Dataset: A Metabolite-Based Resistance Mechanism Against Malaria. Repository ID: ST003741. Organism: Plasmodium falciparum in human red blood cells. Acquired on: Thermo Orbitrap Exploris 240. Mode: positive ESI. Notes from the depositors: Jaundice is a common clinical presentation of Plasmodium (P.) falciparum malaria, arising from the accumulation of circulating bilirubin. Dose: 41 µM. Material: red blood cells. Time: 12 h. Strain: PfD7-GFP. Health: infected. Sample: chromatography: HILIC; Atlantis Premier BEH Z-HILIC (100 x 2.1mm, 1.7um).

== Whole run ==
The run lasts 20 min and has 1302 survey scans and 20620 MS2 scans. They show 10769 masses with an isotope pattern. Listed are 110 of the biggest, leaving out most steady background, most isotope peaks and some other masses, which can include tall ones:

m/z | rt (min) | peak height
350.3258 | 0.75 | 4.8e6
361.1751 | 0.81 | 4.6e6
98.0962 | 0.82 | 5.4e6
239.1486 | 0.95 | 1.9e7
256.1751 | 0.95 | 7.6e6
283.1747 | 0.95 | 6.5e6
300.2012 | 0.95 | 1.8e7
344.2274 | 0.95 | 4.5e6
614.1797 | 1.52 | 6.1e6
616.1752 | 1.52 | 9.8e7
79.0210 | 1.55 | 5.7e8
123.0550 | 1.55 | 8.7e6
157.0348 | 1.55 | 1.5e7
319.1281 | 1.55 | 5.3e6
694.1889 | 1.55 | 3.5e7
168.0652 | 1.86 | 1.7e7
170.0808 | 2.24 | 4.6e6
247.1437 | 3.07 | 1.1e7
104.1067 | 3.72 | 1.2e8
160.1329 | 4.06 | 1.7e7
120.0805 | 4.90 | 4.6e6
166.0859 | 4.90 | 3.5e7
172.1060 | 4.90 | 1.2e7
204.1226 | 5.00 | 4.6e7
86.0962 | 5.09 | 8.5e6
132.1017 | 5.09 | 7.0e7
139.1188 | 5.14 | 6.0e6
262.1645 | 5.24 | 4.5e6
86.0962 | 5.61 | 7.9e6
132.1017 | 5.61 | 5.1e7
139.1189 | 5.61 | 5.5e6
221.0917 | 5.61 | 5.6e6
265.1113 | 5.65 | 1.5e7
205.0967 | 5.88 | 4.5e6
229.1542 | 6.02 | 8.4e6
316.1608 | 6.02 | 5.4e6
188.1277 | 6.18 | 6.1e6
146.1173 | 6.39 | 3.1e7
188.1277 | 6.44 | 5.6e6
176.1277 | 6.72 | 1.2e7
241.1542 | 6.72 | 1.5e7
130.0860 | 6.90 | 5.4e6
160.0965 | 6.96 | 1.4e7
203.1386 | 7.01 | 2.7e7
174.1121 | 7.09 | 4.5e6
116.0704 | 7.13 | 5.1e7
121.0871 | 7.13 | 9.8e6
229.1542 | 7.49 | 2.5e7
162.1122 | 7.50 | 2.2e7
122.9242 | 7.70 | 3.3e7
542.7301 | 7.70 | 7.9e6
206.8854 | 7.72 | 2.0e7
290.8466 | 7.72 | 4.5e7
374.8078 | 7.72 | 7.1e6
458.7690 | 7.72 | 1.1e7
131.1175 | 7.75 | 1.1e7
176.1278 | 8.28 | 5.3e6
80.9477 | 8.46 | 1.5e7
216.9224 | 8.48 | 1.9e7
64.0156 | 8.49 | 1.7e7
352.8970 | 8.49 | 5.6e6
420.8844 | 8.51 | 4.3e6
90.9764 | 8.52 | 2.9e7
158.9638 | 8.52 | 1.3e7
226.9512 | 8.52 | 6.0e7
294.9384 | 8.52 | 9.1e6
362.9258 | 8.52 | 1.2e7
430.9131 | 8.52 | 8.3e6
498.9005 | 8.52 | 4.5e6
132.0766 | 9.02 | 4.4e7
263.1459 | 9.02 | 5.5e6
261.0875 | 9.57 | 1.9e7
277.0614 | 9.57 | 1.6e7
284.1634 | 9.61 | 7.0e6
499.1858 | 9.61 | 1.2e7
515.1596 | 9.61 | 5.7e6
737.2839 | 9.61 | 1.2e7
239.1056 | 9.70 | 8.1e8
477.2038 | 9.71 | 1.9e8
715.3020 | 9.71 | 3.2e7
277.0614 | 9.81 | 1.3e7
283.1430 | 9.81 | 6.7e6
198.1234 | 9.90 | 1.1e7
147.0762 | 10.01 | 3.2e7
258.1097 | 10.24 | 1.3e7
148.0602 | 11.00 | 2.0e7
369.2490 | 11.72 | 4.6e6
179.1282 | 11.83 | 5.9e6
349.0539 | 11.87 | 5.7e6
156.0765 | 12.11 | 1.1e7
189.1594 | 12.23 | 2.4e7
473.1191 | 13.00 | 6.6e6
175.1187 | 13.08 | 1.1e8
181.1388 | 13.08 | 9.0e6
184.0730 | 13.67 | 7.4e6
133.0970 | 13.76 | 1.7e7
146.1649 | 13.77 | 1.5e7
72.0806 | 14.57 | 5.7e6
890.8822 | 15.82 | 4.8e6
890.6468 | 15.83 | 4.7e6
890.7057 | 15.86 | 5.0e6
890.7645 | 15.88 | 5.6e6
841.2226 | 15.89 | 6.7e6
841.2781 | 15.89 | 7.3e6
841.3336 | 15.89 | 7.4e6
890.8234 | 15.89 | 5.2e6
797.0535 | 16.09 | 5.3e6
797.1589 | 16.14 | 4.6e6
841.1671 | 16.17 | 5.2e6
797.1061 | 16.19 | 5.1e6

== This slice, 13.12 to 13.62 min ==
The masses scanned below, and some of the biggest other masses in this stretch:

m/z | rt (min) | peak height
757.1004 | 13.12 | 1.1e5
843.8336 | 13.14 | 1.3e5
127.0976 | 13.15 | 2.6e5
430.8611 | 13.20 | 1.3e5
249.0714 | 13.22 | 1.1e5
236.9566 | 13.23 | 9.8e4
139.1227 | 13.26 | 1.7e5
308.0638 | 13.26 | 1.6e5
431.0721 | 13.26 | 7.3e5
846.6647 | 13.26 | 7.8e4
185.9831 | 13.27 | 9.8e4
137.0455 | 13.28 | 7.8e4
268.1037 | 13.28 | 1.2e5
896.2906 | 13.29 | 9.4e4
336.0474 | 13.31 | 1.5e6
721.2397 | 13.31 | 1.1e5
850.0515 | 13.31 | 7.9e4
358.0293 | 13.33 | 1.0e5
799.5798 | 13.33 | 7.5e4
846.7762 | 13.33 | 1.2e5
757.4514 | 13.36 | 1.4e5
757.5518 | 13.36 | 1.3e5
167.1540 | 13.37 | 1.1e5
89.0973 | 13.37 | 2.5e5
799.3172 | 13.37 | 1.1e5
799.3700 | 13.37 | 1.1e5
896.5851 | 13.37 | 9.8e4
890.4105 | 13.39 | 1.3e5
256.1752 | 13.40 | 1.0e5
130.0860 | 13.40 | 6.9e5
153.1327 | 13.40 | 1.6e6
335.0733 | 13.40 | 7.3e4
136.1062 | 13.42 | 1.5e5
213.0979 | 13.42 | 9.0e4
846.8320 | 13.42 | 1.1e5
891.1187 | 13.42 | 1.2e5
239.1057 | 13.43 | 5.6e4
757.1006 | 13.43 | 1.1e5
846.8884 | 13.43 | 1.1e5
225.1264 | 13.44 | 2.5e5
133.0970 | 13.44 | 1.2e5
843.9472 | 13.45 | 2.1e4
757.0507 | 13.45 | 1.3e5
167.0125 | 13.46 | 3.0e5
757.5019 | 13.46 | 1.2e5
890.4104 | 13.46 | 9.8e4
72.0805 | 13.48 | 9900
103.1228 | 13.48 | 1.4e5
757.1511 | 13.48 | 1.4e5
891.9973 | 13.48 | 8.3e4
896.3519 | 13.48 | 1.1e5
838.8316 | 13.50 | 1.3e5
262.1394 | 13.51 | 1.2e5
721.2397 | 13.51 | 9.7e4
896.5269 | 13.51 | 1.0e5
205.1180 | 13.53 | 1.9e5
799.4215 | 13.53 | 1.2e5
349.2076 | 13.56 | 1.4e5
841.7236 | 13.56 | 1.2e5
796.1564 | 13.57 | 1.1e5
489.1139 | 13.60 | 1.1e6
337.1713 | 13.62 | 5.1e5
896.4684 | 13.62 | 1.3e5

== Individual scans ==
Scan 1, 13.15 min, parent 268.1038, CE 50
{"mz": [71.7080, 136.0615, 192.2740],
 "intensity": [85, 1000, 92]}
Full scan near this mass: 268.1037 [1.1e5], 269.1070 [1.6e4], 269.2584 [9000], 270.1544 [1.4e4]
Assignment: The ion is C10H14N5O4+. This scan alone may not settle the call.
Annotated peaks: 136.0615 C5H6N5+
Structure candidates for C10H13N5O4 [M+H]+, most likely first: 2-(hydroxymethyl)-5-(2-imino-1H-purin-9-yl)oxolane-3,4-diol, N=c1nc2c(c[nH]1)ncn2C1OC(CO)C(O)C1O: 0.06 | Adenosine, Nc1ncnc2c1ncn2C1OC(CO)C(O)C1O: 0.04 | 2-(6-aminopurin-9-yl)-5-methoxyoxolane-3,4-diol, COC1OC(n2cnc3c(N)ncnc32)C(O)C1O: 0.04 | Nc1nncc2c1ncn2C1OC(CO)C(O)C1O: 0.03 | other: 0.83

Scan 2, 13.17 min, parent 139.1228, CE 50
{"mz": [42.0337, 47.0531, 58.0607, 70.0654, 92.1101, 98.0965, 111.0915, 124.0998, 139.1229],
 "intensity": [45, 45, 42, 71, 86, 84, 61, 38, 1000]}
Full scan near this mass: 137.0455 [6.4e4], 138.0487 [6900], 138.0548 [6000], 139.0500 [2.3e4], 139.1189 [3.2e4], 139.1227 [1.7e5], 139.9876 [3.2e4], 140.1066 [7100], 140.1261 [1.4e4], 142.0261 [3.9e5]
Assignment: The ion is C8H15N2+.
Annotated peaks: 139.1229 C8H15N2+ precursor | 111.0915 C6H11N2+ (loss of C2H4) | 98.0965 C6H12N+ (loss of C2H3N) | 70.0654 C4H8N+ (loss of C4H7N) | 42.0337 C2H4N+ (loss of C6H11N)

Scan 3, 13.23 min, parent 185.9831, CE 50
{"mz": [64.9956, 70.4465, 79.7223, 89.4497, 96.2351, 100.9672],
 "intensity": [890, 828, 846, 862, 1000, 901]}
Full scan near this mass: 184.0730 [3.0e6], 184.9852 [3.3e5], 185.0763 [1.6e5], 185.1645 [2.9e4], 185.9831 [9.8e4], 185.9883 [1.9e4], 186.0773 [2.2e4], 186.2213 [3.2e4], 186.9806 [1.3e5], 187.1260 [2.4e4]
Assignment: Reads as inorganic or metal-containing ion. This scan alone may not settle the call.

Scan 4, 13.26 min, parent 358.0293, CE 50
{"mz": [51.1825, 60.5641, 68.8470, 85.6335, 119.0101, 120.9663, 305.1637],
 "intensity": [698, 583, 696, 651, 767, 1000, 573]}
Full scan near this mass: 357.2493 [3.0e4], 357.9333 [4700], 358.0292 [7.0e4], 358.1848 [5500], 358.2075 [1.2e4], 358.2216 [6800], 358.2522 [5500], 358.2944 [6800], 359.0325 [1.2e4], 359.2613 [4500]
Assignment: Best ion formula, uncertain: C11H14NNaO9P+. Much of the strong signal is not assigned to this ion.

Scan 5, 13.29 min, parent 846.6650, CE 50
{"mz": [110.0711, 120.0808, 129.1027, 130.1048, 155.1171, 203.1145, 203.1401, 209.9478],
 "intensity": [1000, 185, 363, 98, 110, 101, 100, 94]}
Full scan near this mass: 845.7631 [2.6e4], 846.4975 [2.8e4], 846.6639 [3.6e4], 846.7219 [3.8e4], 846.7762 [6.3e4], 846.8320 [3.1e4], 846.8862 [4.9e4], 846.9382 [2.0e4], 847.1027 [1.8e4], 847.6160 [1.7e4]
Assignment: Fragments with one fitting formula: 120.0808 C8H10N+, 110.0711 C5H8N3+. Often a marker: 120.0808 (phenylalanine immonium), 110.0711 (histidine immonium); isomers are possible. Formula: undetermined. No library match. The spectrum may be mixed.

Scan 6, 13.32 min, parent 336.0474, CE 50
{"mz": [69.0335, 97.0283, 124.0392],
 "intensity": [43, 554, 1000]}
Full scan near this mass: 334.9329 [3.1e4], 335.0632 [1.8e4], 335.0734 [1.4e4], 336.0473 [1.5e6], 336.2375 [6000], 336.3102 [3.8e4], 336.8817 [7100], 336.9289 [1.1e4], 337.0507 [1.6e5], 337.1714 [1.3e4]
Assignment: Best structure, with high confidence: nicotinate mononucleotide, O=C([O-])c1ccc[n+](C2OC(COP(=O)(O)O)C(O)C2O)c1 (C11H14NO9P, [M+H]+). Class: Pyrimidine nucleotides.
Annotated peaks: 124.0392 C6H6NO2+ | 97.0283 C5H5O2+ | 69.0335 C4H5O+
Structure candidates for C11H14NO9P [M+H]+, most likely first: nicotinate mononucleotide, O=C([O-])c1ccc[n+](C2OC(COP(=O)(O)O)C(O)C2O)c1: 0.95 | other: 0.05

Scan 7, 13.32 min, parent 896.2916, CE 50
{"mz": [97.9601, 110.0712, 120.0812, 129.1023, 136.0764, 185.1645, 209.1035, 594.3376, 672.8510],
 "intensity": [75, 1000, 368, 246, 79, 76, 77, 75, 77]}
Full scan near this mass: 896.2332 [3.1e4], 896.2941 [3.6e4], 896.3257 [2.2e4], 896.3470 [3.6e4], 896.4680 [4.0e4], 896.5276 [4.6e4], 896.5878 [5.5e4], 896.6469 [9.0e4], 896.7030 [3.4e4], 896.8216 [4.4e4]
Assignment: Fragments with one fitting formula: 129.1023 C6H13N2O+, 110.0712 C5H8N3+. Often a marker: 110.0712 (histidine immonium); isomers are possible. Formula: undetermined. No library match. The spectrum may be mixed.

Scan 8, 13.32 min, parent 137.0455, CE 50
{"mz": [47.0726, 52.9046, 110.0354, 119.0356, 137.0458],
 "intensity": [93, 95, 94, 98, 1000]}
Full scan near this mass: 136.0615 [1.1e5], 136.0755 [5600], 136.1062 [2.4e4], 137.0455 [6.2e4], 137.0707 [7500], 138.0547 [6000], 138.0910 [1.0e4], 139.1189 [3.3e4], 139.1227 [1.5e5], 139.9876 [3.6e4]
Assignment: The ion is C5H5N4O+. May be an in-source fragment.
Annotated peaks: 137.0458 C5H5N4O+ precursor | 119.0356 C5H3N4+ (loss of H2O) | 110.0354 C4H4N3O+ (loss of HCN)

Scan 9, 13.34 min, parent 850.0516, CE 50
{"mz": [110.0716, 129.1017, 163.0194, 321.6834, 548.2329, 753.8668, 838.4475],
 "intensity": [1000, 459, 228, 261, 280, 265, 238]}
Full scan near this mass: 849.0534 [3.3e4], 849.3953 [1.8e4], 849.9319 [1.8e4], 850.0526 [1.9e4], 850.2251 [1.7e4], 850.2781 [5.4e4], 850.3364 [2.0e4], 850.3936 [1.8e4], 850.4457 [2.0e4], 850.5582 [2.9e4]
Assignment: Fragments with one fitting formula: 129.1017 C6H13N2O+, 110.0716 C5H8N3+. Often a marker: 110.0716 (histidine immonium); isomers are possible. Formula: undetermined. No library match. The spectrum may be mixed.

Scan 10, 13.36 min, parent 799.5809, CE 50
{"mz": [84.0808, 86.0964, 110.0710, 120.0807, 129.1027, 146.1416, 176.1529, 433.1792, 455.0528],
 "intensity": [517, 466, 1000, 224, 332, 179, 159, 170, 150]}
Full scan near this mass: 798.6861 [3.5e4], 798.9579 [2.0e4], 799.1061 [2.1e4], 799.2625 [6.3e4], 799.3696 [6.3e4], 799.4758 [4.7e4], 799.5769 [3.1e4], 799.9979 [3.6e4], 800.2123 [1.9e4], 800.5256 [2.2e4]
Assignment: Fragments with one fitting formula: 120.0807 C8H10N+, 110.0710 C5H8N3+, 86.0964 C5H12N+, 84.0808 C5H10N+. Often a marker: 120.0807 (phenylalanine immonium), 110.0710 (histidine immonium), 86.0964 (leucine or isoleucine immonium); isomers are possible. Formula: undetermined. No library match. The spectrum may be mixed.

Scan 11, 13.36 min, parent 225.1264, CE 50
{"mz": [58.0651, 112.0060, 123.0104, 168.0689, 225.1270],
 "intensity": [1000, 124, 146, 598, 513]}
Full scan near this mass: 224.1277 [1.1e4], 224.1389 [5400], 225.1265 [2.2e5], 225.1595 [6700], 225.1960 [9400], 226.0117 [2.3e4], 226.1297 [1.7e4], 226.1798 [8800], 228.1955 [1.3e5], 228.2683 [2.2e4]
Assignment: The ion is C8H21N2O3S+. Class: Organic sulfonic acids and derivatives.
Annotated peaks: 225.1270 C8H21N2O3S+ precursor | 168.0689 C5H14NO3S+ (loss of C3H7N) | 123.0104 C3H7O3S+ | 112.0060 CH6NO3S+ | 58.0651 C3H8N+

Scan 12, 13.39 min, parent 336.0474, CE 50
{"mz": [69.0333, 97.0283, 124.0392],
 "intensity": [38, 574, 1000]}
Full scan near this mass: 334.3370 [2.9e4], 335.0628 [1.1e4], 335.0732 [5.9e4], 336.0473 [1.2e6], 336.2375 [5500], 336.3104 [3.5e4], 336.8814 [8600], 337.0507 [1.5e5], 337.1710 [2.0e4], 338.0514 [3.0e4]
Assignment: Best structure, with high confidence: nicotinate mononucleotide, O=C([O-])c1ccc[n+](C2OC(COP(=O)(O)O)C(O)C2O)c1 (C11H14NO9P, [M+H]+). Class: Pyrimidine nucleotides.
Annotated peaks: 124.0392 C6H6NO2+ | 97.0283 C5H5O2+
Structure candidates for C11H14NO9P [M+H]+, most likely first: nicotinate mononucleotide, O=C([O-])c1ccc[n+](C2OC(COP(=O)(O)O)C(O)C2O)c1: 0.95 | other: 0.05

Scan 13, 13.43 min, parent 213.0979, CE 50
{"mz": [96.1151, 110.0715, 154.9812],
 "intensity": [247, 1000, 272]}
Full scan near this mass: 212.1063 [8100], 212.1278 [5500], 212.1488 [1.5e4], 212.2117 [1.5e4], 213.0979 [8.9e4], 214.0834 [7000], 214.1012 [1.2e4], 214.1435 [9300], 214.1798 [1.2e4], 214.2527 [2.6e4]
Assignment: Best ion formula, uncertain: C8H13N4O3+.
Annotated peaks: 110.0715 C5H8N3+
Structure candidates for C8H12N4O3 [M+H]+, most likely first: Histidylglycine, NC(Cc1c[nH]cn1)C(=O)NCC(=O)O: 0.41 | Gly-his, NCC(=O)NC(Cc1cnc[nH]1)C(=O)O: 0.03 | other: 0.56

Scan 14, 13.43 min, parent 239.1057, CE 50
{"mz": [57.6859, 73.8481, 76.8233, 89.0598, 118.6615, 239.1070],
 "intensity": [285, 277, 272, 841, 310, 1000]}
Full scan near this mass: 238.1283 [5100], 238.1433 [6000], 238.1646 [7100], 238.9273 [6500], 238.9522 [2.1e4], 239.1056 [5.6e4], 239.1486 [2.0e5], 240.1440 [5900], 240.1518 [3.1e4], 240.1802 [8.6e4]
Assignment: Best ion formula, uncertain: C8H19N2O4S+. This scan alone may not settle the call. The spectrum may be mixed.

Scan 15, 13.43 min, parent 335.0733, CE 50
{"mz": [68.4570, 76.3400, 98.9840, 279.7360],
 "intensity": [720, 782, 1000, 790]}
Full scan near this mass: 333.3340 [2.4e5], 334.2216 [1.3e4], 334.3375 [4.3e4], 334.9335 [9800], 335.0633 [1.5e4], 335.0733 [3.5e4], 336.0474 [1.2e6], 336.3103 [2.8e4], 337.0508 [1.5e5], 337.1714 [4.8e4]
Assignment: Best ion formula, uncertain: C9H20O11P+. This scan alone may not settle the call. Much of the strong signal is not assigned to this ion.

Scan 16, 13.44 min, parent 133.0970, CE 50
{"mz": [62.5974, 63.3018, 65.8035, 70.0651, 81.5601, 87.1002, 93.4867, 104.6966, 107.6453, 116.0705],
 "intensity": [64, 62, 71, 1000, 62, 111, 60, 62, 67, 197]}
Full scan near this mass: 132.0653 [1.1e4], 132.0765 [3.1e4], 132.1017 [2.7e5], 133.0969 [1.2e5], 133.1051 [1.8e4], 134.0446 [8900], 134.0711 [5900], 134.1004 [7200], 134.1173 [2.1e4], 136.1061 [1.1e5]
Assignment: Likely Ornithine, NCCCC(N)C(=O)O (C5H12N2O2, [M+H]+). Class: Carboxylic acids and derivatives.
Annotated peaks: 116.0705 C5H10NO2+ (loss of NH3) | 70.0651 C4H8N+ (loss of CH5NO2)
Structure candidates for C5H12N2O2 [M+H]+, most likely first: Ornithine, NCCCC(N)C(=O)O: 0.82 | other: 0.18

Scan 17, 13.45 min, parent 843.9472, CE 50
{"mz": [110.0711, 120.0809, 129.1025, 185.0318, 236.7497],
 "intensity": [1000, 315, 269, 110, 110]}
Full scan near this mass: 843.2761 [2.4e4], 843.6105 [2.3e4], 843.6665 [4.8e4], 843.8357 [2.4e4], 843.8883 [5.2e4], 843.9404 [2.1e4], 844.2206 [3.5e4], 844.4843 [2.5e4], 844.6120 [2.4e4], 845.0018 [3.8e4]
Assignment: Fragments with one fitting formula: 129.1025 C6H13N2O+, 120.0809 C8H10N+, 110.0711 C5H8N3+. Often a marker: 120.0809 (phenylalanine immonium), 110.0711 (histidine immonium); isomers are possible. Formula: undetermined. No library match. The spectrum may be mixed.

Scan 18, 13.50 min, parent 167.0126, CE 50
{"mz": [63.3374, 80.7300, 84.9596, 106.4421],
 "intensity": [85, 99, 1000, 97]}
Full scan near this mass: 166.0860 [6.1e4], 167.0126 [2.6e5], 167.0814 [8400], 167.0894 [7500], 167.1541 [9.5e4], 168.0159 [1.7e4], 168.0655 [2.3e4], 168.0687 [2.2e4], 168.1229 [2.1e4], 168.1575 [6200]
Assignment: Reads as inorganic or metal-containing ion. This scan alone may not settle the call.

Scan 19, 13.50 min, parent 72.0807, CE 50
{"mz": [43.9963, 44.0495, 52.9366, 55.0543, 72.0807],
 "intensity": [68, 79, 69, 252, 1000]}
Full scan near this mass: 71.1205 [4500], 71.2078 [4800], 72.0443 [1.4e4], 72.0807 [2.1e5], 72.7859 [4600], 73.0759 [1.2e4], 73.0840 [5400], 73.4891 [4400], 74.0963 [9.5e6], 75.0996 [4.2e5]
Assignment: C4H10N+; most likely C4H9N as [M+H]+. No structure assigned.
Annotated peaks: 72.0807 C4H10N+ precursor | 55.0543 C4H7+ (loss of NH3) | 44.0495 C2H6N+ (loss of C2H4)
Structure candidates for C4H9N [M+H]+, most likely first: Pyrrolidine, C1CCNC1: 0.18 | other: 0.82

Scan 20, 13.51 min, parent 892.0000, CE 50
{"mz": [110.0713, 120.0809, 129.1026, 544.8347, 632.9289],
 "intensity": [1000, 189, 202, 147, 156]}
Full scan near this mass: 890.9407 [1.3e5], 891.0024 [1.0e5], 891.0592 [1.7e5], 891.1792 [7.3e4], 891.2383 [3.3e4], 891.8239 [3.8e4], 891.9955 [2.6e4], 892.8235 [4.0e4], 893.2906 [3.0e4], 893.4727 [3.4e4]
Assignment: Fragments with one fitting formula: 129.1026 C6H13N2O+, 120.0809 C8H10N+, 110.0713 C5H8N3+. Often a marker: 120.0809 (phenylalanine immonium), 110.0713 (histidine immonium); isomers are possible. Formula: undetermined. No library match. The spectrum may be mixed.

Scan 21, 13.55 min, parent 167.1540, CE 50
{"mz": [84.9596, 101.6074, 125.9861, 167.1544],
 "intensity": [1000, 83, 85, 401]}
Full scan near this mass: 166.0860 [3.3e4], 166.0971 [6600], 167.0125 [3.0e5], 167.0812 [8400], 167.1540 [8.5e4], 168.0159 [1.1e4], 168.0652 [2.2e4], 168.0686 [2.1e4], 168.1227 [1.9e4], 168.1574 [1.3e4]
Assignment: Reads as inorganic or metal-containing ion. This scan alone may not settle the call. The spectrum may be mixed.

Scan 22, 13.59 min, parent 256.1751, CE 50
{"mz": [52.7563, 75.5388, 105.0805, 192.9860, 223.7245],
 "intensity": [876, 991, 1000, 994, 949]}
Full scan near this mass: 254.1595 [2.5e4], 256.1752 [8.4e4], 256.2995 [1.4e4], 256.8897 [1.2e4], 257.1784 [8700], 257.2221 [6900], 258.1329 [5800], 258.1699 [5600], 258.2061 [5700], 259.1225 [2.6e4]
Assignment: The ion is C10H26NO6+. Another ion of the same compound would help confirm this. Much of the strong signal is not assigned to this ion.

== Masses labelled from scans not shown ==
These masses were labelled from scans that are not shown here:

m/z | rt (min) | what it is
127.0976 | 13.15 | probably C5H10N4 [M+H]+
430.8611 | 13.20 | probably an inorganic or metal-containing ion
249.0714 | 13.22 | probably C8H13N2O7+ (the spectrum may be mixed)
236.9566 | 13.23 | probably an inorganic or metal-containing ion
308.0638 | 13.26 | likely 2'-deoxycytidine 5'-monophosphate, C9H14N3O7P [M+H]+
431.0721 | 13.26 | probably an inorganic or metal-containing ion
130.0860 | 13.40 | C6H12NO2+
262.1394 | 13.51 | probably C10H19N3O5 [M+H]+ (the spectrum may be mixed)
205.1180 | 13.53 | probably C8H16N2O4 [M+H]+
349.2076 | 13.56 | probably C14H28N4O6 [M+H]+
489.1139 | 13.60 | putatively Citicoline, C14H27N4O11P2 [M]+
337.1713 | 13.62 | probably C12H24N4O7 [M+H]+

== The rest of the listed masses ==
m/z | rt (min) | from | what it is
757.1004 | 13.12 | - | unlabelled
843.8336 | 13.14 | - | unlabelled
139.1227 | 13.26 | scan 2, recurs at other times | C8H15N2+ (perhaps background, or a peak's tail)
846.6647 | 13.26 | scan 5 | unlabelled
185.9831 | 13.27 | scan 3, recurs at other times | probably an inorganic or metal-containing ion (perhaps background, or a peak's tail)
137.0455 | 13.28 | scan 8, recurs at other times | C5H5N4O+ (perhaps background, or a peak's tail)
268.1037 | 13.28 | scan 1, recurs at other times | probably C10H14N5O4+ (perhaps background, or a peak's tail)
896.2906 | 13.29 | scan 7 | unlabelled
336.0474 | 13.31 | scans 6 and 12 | nicotinate mononucleotide, C11H14NO9P [M+H]+
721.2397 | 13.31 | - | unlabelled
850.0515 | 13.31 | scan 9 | unlabelled
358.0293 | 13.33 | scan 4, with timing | probably [M+Na]+ of the molecule that gives 336.0474 (nicotinate mononucleotide)
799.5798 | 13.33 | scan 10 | unlabelled
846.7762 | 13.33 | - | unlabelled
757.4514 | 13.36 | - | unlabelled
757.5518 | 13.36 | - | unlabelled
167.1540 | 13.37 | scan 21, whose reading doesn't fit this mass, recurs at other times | unlabelled (perhaps background, or a peak's tail)
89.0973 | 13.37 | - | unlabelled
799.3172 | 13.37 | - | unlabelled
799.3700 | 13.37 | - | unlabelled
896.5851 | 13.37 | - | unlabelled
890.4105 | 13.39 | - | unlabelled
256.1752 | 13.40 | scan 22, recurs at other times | probably C10H26NO6+ (the spectrum may be mixed) (perhaps background, or a peak's tail)
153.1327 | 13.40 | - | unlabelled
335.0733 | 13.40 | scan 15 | tentatively C9H20O11P+ (the spectrum may be mixed)
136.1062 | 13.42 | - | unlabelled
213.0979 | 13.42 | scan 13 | tentatively C8H13N4O3+
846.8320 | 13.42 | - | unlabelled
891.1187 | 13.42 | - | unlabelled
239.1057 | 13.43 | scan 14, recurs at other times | tentatively C8H19N2O4S+ (the spectrum may be mixed) (perhaps background, or a peak's tail)
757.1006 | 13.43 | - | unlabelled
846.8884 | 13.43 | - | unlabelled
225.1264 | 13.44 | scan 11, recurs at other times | C8H21N2O3S+ (perhaps background, or a peak's tail)
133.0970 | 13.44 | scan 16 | likely Ornithine, C5H12N2O2 [M+H]+
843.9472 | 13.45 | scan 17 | unlabelled
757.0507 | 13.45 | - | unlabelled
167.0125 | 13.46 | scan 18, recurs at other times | probably an inorganic or metal-containing ion (perhaps background, or a peak's tail)
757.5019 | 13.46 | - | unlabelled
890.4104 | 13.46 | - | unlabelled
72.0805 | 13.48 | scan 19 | probably C4H9N [M+H]+
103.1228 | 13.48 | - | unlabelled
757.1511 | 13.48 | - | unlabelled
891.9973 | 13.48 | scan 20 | unlabelled
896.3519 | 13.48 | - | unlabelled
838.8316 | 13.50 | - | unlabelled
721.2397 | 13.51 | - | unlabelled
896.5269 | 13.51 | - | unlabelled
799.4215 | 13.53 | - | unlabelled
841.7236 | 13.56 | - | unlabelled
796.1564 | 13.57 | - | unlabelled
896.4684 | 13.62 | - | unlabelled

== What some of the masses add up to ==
- At 13.31 min, 2 masses probably come from one molecule, nicotinate mononucleotide (C11H14NO9P): 336.0474 [M+H]+ and 358.0293 [M+Na]+.